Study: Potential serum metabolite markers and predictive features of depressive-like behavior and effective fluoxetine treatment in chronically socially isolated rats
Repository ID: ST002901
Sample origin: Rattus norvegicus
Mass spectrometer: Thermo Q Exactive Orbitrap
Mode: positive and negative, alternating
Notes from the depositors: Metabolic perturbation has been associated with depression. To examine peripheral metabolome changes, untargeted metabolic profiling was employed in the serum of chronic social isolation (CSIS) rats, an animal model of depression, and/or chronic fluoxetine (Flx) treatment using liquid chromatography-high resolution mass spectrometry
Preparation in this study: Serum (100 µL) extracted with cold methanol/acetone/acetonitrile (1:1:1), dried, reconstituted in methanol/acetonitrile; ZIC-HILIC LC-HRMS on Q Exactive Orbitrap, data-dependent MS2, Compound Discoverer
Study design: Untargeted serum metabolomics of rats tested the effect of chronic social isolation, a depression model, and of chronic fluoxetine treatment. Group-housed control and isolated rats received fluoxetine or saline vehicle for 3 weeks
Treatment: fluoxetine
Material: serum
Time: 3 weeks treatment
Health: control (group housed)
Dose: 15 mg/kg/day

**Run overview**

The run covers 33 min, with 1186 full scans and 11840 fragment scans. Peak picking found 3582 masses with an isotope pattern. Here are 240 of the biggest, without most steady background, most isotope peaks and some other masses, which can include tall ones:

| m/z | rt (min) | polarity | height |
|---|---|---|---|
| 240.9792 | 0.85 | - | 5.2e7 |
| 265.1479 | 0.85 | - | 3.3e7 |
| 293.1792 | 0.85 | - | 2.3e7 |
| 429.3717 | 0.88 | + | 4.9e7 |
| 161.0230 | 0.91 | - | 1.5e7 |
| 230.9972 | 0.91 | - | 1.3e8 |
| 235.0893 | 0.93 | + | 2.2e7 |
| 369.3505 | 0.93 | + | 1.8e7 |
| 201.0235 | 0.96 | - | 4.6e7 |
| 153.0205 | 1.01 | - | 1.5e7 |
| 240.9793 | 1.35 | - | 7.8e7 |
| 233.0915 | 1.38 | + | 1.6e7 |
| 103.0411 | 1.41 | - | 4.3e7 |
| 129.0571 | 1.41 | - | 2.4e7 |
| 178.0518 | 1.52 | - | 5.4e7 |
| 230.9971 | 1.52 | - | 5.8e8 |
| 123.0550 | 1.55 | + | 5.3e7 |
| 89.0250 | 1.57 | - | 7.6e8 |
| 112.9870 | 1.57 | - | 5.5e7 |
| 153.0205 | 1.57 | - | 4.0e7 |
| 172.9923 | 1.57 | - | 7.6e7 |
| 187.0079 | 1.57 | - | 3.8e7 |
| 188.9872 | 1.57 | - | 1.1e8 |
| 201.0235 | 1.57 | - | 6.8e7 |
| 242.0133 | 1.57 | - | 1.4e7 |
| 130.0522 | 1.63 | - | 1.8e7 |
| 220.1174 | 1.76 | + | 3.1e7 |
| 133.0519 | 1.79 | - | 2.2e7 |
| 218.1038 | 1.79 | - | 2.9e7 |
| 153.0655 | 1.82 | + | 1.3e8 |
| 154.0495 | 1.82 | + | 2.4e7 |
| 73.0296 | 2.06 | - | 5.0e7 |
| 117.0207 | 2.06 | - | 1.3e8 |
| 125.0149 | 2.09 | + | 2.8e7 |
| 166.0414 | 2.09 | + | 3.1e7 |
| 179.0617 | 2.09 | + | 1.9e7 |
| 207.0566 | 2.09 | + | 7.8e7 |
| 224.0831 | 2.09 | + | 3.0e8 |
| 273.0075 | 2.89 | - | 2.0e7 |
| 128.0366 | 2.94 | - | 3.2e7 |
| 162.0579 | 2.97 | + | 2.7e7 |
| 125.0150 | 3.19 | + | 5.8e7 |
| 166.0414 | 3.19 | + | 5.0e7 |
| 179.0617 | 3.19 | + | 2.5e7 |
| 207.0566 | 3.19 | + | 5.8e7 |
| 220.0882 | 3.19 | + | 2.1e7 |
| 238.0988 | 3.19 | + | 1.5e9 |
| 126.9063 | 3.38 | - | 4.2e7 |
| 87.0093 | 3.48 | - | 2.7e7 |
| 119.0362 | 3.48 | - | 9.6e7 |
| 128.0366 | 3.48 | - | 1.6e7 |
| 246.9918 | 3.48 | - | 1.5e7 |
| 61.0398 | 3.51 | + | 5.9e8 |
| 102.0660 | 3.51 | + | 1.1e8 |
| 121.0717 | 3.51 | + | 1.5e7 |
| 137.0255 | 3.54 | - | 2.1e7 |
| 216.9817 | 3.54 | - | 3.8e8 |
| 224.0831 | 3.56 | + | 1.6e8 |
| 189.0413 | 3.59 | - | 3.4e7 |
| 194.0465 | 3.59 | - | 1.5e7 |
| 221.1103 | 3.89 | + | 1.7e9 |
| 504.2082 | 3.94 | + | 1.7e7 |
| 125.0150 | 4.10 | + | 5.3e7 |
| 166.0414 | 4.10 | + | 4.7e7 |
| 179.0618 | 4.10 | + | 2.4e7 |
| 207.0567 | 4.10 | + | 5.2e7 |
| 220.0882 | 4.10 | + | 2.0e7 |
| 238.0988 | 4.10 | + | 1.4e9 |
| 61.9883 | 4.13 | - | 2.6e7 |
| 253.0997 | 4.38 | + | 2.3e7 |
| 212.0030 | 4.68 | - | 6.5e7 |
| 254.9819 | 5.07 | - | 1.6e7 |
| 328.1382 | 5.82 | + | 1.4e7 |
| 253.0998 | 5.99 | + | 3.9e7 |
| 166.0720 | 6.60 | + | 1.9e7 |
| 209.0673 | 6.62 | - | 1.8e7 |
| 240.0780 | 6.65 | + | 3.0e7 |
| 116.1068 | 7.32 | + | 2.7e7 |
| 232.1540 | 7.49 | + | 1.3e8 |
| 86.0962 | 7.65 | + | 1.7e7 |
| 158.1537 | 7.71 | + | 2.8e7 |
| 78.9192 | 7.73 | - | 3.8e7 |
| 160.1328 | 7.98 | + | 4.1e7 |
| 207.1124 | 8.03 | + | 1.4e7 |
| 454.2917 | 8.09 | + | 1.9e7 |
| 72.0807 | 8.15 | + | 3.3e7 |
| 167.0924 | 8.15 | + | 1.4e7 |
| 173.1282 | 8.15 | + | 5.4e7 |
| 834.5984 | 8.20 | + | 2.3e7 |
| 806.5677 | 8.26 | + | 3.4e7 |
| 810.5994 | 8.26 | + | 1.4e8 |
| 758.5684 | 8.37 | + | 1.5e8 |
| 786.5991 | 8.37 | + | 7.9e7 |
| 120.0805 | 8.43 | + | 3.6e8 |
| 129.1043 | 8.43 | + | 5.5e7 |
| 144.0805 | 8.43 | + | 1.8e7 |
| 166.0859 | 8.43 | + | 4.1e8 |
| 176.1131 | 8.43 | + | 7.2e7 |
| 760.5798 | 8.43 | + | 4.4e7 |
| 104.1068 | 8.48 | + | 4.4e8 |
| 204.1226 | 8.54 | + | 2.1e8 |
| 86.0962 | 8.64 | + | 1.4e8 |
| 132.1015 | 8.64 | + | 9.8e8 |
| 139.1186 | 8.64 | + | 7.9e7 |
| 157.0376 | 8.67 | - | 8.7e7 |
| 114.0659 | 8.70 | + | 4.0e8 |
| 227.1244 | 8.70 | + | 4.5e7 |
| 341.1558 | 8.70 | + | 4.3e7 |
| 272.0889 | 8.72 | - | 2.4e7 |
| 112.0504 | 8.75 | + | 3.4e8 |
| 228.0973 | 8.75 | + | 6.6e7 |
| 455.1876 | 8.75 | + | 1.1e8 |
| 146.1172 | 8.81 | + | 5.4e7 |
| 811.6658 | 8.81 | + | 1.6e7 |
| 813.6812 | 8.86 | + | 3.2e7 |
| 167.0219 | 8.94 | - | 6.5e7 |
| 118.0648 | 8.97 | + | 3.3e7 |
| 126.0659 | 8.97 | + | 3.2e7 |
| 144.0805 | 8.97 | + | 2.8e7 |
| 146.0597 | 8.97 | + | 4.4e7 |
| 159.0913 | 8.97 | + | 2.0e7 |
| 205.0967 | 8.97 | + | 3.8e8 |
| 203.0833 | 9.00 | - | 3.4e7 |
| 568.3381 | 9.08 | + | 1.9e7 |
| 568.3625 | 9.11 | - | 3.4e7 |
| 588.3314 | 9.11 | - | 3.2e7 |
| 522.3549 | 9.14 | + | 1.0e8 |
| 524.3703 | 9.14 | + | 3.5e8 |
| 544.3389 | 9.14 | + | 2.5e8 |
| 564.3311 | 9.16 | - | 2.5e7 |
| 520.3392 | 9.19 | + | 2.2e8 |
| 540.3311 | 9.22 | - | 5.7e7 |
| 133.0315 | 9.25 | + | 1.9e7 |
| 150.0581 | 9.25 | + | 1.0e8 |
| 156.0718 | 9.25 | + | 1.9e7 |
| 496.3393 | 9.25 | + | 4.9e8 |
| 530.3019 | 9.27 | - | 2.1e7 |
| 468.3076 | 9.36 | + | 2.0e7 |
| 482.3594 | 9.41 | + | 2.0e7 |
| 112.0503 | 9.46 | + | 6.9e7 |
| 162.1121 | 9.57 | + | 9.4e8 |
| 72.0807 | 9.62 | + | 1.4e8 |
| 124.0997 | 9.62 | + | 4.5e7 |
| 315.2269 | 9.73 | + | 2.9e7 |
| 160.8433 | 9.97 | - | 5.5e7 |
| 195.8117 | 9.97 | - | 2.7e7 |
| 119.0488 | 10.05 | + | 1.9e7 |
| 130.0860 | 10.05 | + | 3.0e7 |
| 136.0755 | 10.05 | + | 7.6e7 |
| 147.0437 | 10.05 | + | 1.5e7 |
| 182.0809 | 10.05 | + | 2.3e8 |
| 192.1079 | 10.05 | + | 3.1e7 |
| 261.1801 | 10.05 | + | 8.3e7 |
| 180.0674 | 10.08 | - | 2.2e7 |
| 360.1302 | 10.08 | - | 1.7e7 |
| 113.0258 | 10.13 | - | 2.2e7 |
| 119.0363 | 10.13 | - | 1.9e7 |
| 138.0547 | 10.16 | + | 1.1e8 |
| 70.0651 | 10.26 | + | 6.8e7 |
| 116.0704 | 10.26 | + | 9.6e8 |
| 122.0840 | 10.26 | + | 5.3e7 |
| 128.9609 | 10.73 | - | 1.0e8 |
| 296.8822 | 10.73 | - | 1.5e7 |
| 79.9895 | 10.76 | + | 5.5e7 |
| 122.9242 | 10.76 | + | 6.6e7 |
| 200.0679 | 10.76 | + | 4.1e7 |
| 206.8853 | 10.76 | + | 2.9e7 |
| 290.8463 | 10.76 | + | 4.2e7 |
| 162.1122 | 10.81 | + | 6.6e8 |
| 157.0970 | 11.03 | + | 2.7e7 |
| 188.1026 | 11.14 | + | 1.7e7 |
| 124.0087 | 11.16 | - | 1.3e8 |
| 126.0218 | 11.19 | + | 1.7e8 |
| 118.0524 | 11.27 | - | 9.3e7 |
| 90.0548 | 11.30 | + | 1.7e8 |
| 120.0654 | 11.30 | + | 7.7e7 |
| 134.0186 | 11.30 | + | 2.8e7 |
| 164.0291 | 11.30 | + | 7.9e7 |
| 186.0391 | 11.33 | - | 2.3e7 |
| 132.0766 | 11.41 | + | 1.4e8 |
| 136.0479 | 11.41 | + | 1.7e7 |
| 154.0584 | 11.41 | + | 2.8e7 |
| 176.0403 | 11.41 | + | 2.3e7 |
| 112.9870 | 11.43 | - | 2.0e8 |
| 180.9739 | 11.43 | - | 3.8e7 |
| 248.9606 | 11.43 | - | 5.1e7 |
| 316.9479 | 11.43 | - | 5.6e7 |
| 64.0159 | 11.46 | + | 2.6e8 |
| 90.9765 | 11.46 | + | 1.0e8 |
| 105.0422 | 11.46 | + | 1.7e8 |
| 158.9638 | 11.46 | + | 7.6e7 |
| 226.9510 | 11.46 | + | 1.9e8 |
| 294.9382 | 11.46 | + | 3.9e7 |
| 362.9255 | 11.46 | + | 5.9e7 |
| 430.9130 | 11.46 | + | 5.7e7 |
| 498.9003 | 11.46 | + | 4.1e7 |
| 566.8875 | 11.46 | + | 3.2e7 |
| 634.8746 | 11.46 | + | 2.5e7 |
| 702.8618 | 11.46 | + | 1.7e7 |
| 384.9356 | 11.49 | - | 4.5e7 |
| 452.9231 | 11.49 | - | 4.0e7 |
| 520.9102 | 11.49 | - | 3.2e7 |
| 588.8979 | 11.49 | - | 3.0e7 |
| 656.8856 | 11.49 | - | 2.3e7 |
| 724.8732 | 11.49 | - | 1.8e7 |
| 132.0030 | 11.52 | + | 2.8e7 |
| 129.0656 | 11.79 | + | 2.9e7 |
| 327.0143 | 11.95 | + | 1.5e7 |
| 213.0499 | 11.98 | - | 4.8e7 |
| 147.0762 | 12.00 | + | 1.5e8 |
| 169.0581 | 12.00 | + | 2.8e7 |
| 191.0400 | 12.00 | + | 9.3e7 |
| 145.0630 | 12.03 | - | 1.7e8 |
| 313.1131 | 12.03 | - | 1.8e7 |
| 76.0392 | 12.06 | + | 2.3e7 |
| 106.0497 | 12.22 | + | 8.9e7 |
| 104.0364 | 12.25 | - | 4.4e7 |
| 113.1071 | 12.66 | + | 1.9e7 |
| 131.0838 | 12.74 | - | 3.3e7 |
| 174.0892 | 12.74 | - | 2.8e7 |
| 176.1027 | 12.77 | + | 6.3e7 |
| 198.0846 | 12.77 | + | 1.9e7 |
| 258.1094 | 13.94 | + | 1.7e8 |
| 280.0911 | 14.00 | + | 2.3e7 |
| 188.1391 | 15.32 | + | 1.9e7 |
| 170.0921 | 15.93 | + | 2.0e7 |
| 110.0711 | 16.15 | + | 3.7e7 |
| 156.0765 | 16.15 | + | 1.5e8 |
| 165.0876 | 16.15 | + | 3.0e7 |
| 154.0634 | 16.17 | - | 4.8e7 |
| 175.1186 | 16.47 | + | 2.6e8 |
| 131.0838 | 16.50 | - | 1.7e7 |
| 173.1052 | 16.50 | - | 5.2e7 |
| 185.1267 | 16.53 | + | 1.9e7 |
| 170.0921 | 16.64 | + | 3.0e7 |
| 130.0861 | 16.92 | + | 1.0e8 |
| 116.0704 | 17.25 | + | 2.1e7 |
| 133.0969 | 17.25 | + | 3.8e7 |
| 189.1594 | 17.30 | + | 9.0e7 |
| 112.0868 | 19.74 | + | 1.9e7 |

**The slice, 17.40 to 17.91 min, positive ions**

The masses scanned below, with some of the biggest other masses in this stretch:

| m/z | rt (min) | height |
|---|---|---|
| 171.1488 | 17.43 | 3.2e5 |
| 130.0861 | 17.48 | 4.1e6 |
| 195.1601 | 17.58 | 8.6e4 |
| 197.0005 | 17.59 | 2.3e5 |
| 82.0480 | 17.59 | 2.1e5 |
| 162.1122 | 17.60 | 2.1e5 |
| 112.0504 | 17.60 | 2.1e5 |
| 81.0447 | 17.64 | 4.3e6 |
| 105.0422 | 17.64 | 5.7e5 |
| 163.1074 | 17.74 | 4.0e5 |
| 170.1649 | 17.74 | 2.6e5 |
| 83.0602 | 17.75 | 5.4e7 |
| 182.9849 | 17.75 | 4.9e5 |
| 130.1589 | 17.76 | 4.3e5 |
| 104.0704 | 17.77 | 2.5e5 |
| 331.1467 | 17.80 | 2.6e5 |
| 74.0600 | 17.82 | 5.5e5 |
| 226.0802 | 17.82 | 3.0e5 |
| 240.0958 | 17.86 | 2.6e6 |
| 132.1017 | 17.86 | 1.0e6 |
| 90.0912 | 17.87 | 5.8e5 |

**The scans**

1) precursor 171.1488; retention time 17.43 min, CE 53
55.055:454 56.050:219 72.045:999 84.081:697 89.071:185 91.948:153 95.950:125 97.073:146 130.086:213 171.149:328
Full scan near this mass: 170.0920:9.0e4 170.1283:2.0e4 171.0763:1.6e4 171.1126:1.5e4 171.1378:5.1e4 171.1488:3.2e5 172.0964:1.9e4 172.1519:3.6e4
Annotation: Ion C9H19N2O+, likely [M+H]+ of C9H18N2O; structure open. Confidence 0.95.
Peak assignments:
  55.055 C4H7+
  56.050 C3H6N+
  72.045 C3H6NO+
  84.081 C5H10N+
  89.071 C3H9N2O+
  171.149 precursor

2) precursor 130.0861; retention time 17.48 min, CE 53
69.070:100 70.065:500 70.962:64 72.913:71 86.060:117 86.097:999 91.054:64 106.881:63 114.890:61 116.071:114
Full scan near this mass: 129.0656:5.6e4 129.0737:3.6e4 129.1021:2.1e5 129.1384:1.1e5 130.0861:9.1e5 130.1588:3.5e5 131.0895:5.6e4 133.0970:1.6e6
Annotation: Composition C6H12NO2+; not identified further. May be an in-source fragment. Confidence 1.00.
Peak assignments:
  69.070 C5H9+
  70.065 C4H8N+
  86.060 C4H8NO+
  86.097 C5H12N+
  116.071 C5H10NO2+

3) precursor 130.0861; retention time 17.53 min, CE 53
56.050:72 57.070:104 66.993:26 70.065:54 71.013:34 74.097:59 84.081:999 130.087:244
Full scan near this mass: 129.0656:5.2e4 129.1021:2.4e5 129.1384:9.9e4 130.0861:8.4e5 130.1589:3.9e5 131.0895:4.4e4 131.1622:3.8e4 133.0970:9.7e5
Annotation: Composition C6H12NO2+; not identified further. Confidence 1.00. Class: Carboxylic acids and derivatives. May be an in-source fragment.
Peak assignments:
  56.050 C3H6N+
  57.070 C4H9+
  70.065 C4H8N+
  74.097 C4H12N+
  84.081 C5H10N+
  130.087 precursor

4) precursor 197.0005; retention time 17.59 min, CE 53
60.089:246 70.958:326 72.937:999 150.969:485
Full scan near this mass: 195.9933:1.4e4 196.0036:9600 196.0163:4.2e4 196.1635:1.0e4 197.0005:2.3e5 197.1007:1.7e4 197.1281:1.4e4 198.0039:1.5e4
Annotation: Reads as inorganic or metal-containing ion. Confidence 0.65.

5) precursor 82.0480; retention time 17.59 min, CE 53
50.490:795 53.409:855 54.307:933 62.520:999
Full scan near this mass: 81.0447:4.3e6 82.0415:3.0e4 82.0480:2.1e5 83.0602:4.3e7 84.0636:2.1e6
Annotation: Composition C4H5N2+; not identified further. The selected precursor is its M+1 isotope peak.

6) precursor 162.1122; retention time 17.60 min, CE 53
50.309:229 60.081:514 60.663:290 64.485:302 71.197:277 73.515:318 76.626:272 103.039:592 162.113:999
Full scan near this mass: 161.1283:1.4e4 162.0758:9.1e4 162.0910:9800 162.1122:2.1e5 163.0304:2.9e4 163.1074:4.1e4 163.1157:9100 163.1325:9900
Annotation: Composition C7H16NO3+; not identified further. A better scan would help confirm this.

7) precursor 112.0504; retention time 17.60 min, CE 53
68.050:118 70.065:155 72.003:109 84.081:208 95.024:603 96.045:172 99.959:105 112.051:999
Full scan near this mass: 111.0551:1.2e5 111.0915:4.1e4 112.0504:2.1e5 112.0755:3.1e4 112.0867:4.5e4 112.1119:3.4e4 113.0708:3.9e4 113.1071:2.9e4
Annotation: Ion C4H6N3O+, likely [M+H]+ of C4H5N3O; structure open.

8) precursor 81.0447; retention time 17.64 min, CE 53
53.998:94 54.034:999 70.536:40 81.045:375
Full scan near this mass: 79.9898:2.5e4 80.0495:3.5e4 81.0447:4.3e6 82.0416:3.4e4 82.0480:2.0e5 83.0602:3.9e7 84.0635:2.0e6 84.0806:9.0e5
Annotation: Ion C4H5N2+, likely [M+H]+ of C4H4N2; structure open. Confidence 0.88.
Structure candidates for C4H4N2 [M+H]+, most likely first:
  Pyrimidine, c1cncnc1, p=0.29
  Pyridazine, c1ccnnc1, p=0.07
  Pyrazine, c1cnccn1, p=0.07
  something else, p=0.57
Peak assignments:
  54.034 C3H4N+
  81.045 precursor

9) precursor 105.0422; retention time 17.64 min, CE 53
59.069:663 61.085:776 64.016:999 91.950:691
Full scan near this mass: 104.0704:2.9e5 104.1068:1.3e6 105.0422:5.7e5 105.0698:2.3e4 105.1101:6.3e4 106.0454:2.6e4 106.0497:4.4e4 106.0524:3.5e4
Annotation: Composition C4H6N2Na+; not identified further. Another ion of the same compound would help confirm this.

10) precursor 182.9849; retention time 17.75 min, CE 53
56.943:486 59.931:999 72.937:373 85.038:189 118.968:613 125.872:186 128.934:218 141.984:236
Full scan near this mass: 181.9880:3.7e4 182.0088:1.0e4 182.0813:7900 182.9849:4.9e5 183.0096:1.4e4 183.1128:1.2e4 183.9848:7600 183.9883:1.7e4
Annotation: Reads as inorganic or metal-containing ion. Confidence 0.80.

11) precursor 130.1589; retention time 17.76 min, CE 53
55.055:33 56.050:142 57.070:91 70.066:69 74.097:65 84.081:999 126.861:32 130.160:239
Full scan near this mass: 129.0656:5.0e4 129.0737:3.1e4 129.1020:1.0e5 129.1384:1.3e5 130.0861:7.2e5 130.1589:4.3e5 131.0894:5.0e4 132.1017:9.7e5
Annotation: Tentative composition C8H20N+. Much of the strong signal is not assigned to this ion. The spectrum may be mixed.

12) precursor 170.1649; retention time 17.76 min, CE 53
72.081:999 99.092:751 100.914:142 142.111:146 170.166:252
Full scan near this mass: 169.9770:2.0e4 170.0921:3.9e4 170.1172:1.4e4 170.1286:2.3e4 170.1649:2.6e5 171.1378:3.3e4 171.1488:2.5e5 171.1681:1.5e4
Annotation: Ion C9H20N3+, likely [M+H]+ of C9H19N3; structure open. Confidence 0.70.
Peak assignments:
  72.081 C4H10N+
  99.092 C5H11N2+
  170.166 precursor

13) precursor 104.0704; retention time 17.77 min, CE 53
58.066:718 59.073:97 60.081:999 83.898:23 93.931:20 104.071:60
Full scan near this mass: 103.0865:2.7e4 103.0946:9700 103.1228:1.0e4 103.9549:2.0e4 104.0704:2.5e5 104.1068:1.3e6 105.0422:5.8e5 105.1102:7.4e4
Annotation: Ion C4H10NO2+, likely [M+H]+ of C4H9NO2; structure open. Confidence 0.74. The spectrum may be mixed.
Peak assignments:
  58.066 C3H8N+
  60.081 C3H10N+
  104.071 precursor

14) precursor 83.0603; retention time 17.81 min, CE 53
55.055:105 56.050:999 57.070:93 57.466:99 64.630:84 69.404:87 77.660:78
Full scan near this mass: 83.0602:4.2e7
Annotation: Ion C4H7N2+, likely [M+H]+ of C4H6N2; structure open. A better scan would help confirm this. Confidence 0.90.
Structure candidates for C4H6N2 [M+H]+, most likely first:
  Fomepizole, Cc1cn[nH]c1, p=0.34
  4-methylimidazole, Cc1cnc[nH]1, p=0.06
  something else, p=0.60
Peak assignments:
  56.050 C3H6N+

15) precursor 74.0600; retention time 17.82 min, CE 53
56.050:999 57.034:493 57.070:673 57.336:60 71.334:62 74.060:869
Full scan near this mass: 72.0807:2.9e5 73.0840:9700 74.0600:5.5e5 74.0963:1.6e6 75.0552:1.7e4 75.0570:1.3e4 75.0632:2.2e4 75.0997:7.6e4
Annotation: [M+H]+ of C3H7NO; best candidate, uncertain: Aminoacetone, CC(=O)CN. Confidence 0.50. The spectrum may be mixed.
Structure candidates for C3H7NO [M+H]+, most likely first:
  Aminoacetone, CC(=O)CN, p=0.50
  something else, p=0.50
Peak assignments:
  56.050 C3H6N+
  57.034 C3H5O+
  74.060 precursor

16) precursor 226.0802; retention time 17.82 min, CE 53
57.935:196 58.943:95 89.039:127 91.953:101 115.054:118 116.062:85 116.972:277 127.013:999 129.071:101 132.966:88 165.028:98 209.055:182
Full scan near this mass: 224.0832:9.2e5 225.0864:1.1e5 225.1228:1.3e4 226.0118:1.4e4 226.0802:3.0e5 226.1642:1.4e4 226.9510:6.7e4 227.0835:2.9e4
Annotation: Composition C12H15ClNO+; not identified further. The selected precursor is its M+2 isotope peak.

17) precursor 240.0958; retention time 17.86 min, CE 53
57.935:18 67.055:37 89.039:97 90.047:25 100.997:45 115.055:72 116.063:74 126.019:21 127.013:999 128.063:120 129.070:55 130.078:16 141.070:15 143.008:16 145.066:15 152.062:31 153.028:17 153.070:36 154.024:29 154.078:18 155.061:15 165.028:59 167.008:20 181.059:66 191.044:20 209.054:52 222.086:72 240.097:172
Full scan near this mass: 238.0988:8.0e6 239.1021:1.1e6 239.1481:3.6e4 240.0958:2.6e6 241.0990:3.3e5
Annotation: Composition C13H17ClNO+; not identified further. The selected precursor is its M+2 isotope peak.

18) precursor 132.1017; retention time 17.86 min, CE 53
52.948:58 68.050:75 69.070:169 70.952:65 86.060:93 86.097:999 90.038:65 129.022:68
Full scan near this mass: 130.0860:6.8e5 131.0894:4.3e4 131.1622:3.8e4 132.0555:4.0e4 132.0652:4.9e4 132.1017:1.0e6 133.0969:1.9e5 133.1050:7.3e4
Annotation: Likely Leucine, CC(C)CC(N)C(=O)O or a close isomer (C6H13NO2, [M+H]+). Confidence 0.76. Class: Carboxylic acids and derivatives.
Structure candidates for C6H13NO2 [M+H]+, most likely first:
  Leucine, CC(C)CC(N)C(=O)O, p=0.40
  something else, p=0.60
Peak assignments:
  68.050 C4H6N+
  69.070 C5H9+
  86.060 C4H8NO+
  86.097 C5H12N+

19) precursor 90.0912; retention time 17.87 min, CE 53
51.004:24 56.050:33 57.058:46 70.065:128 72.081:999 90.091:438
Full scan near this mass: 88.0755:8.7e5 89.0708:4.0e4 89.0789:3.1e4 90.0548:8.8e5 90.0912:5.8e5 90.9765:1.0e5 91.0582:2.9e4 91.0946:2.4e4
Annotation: [M+H]+ of C4H11NO; best candidate, uncertain: Dimethylethanolamine, CN(C)CCO. Confidence 0.58. Class: Organonitrogen compounds. The spectrum may be mixed.
Structure candidates for C4H11NO [M+H]+, most likely first:
  Dimethylethanolamine, CN(C)CCO, p=0.58
  something else, p=0.42
Peak assignments:
  72.081 C4H10N+
  90.091 precursor

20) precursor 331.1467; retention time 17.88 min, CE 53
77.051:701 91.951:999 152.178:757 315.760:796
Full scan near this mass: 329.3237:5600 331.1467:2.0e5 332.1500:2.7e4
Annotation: Composition C12H24N2NaO7+; not identified further. Another ion of the same compound would help confirm this. Much of the strong signal is not assigned to this ion.

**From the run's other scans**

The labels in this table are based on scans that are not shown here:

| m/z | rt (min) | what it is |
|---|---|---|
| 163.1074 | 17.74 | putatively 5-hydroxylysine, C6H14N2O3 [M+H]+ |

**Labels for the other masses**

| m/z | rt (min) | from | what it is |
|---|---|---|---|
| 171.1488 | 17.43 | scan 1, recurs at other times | probably C9H18N2O [M+H]+ (perhaps background, or a peak's tail) |
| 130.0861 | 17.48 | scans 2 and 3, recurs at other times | C6H12NO2+ (perhaps background, or a peak's tail) |
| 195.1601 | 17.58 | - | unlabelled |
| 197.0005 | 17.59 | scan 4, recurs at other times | probably an inorganic or metal-containing ion (perhaps background, or a peak's tail) |
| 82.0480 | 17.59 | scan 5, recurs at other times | perhaps an isotope peak of C4H5N2+ (perhaps background, or a peak's tail) |
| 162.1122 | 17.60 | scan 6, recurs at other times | probably C7H16NO3+ (perhaps background, or a peak's tail) |
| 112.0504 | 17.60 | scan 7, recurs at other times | probably C4H5N3O [M+H]+ (perhaps background, or a peak's tail) |
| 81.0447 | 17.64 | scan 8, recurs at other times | probably C4H4N2 [M+H]+ (perhaps background, or a peak's tail) |
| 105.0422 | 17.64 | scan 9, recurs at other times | probably C4H6N2Na+ (perhaps background, or a peak's tail) |
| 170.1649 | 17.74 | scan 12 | probably C9H19N3 [M+H]+ |
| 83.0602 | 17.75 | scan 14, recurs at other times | probably C4H6N2 [M+H]+ (perhaps background, or a peak's tail) |
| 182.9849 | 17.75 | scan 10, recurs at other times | probably an inorganic or metal-containing ion (perhaps background, or a peak's tail) |
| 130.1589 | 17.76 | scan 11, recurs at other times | tentatively C8H20N+ (the spectrum may be mixed) (perhaps background, or a peak's tail) |
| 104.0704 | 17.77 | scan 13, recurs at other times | probably C4H9NO2 [M+H]+ (the spectrum may be mixed) (perhaps background, or a peak's tail) |
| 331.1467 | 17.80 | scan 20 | probably C12H24N2NaO7+ (the spectrum may be mixed) |
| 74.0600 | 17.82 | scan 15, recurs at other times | tentatively Aminoacetone, C3H7NO [M+H]+ (the spectrum may be mixed) (perhaps background, or a peak's tail) |
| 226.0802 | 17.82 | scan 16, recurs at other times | perhaps an isotope peak of C12H15ClNO+ (perhaps background, or a peak's tail) |
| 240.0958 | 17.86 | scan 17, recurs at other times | perhaps an isotope peak of C13H17ClNO+ (perhaps background, or a peak's tail) |
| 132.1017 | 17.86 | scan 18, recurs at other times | likely Leucine or an isomer, C6H13NO2 [M+H]+ (perhaps background, or a peak's tail) |
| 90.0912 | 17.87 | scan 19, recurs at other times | tentatively Dimethylethanolamine, C4H11NO [M+H]+ (the spectrum may be mixed) (perhaps background, or a peak's tail) |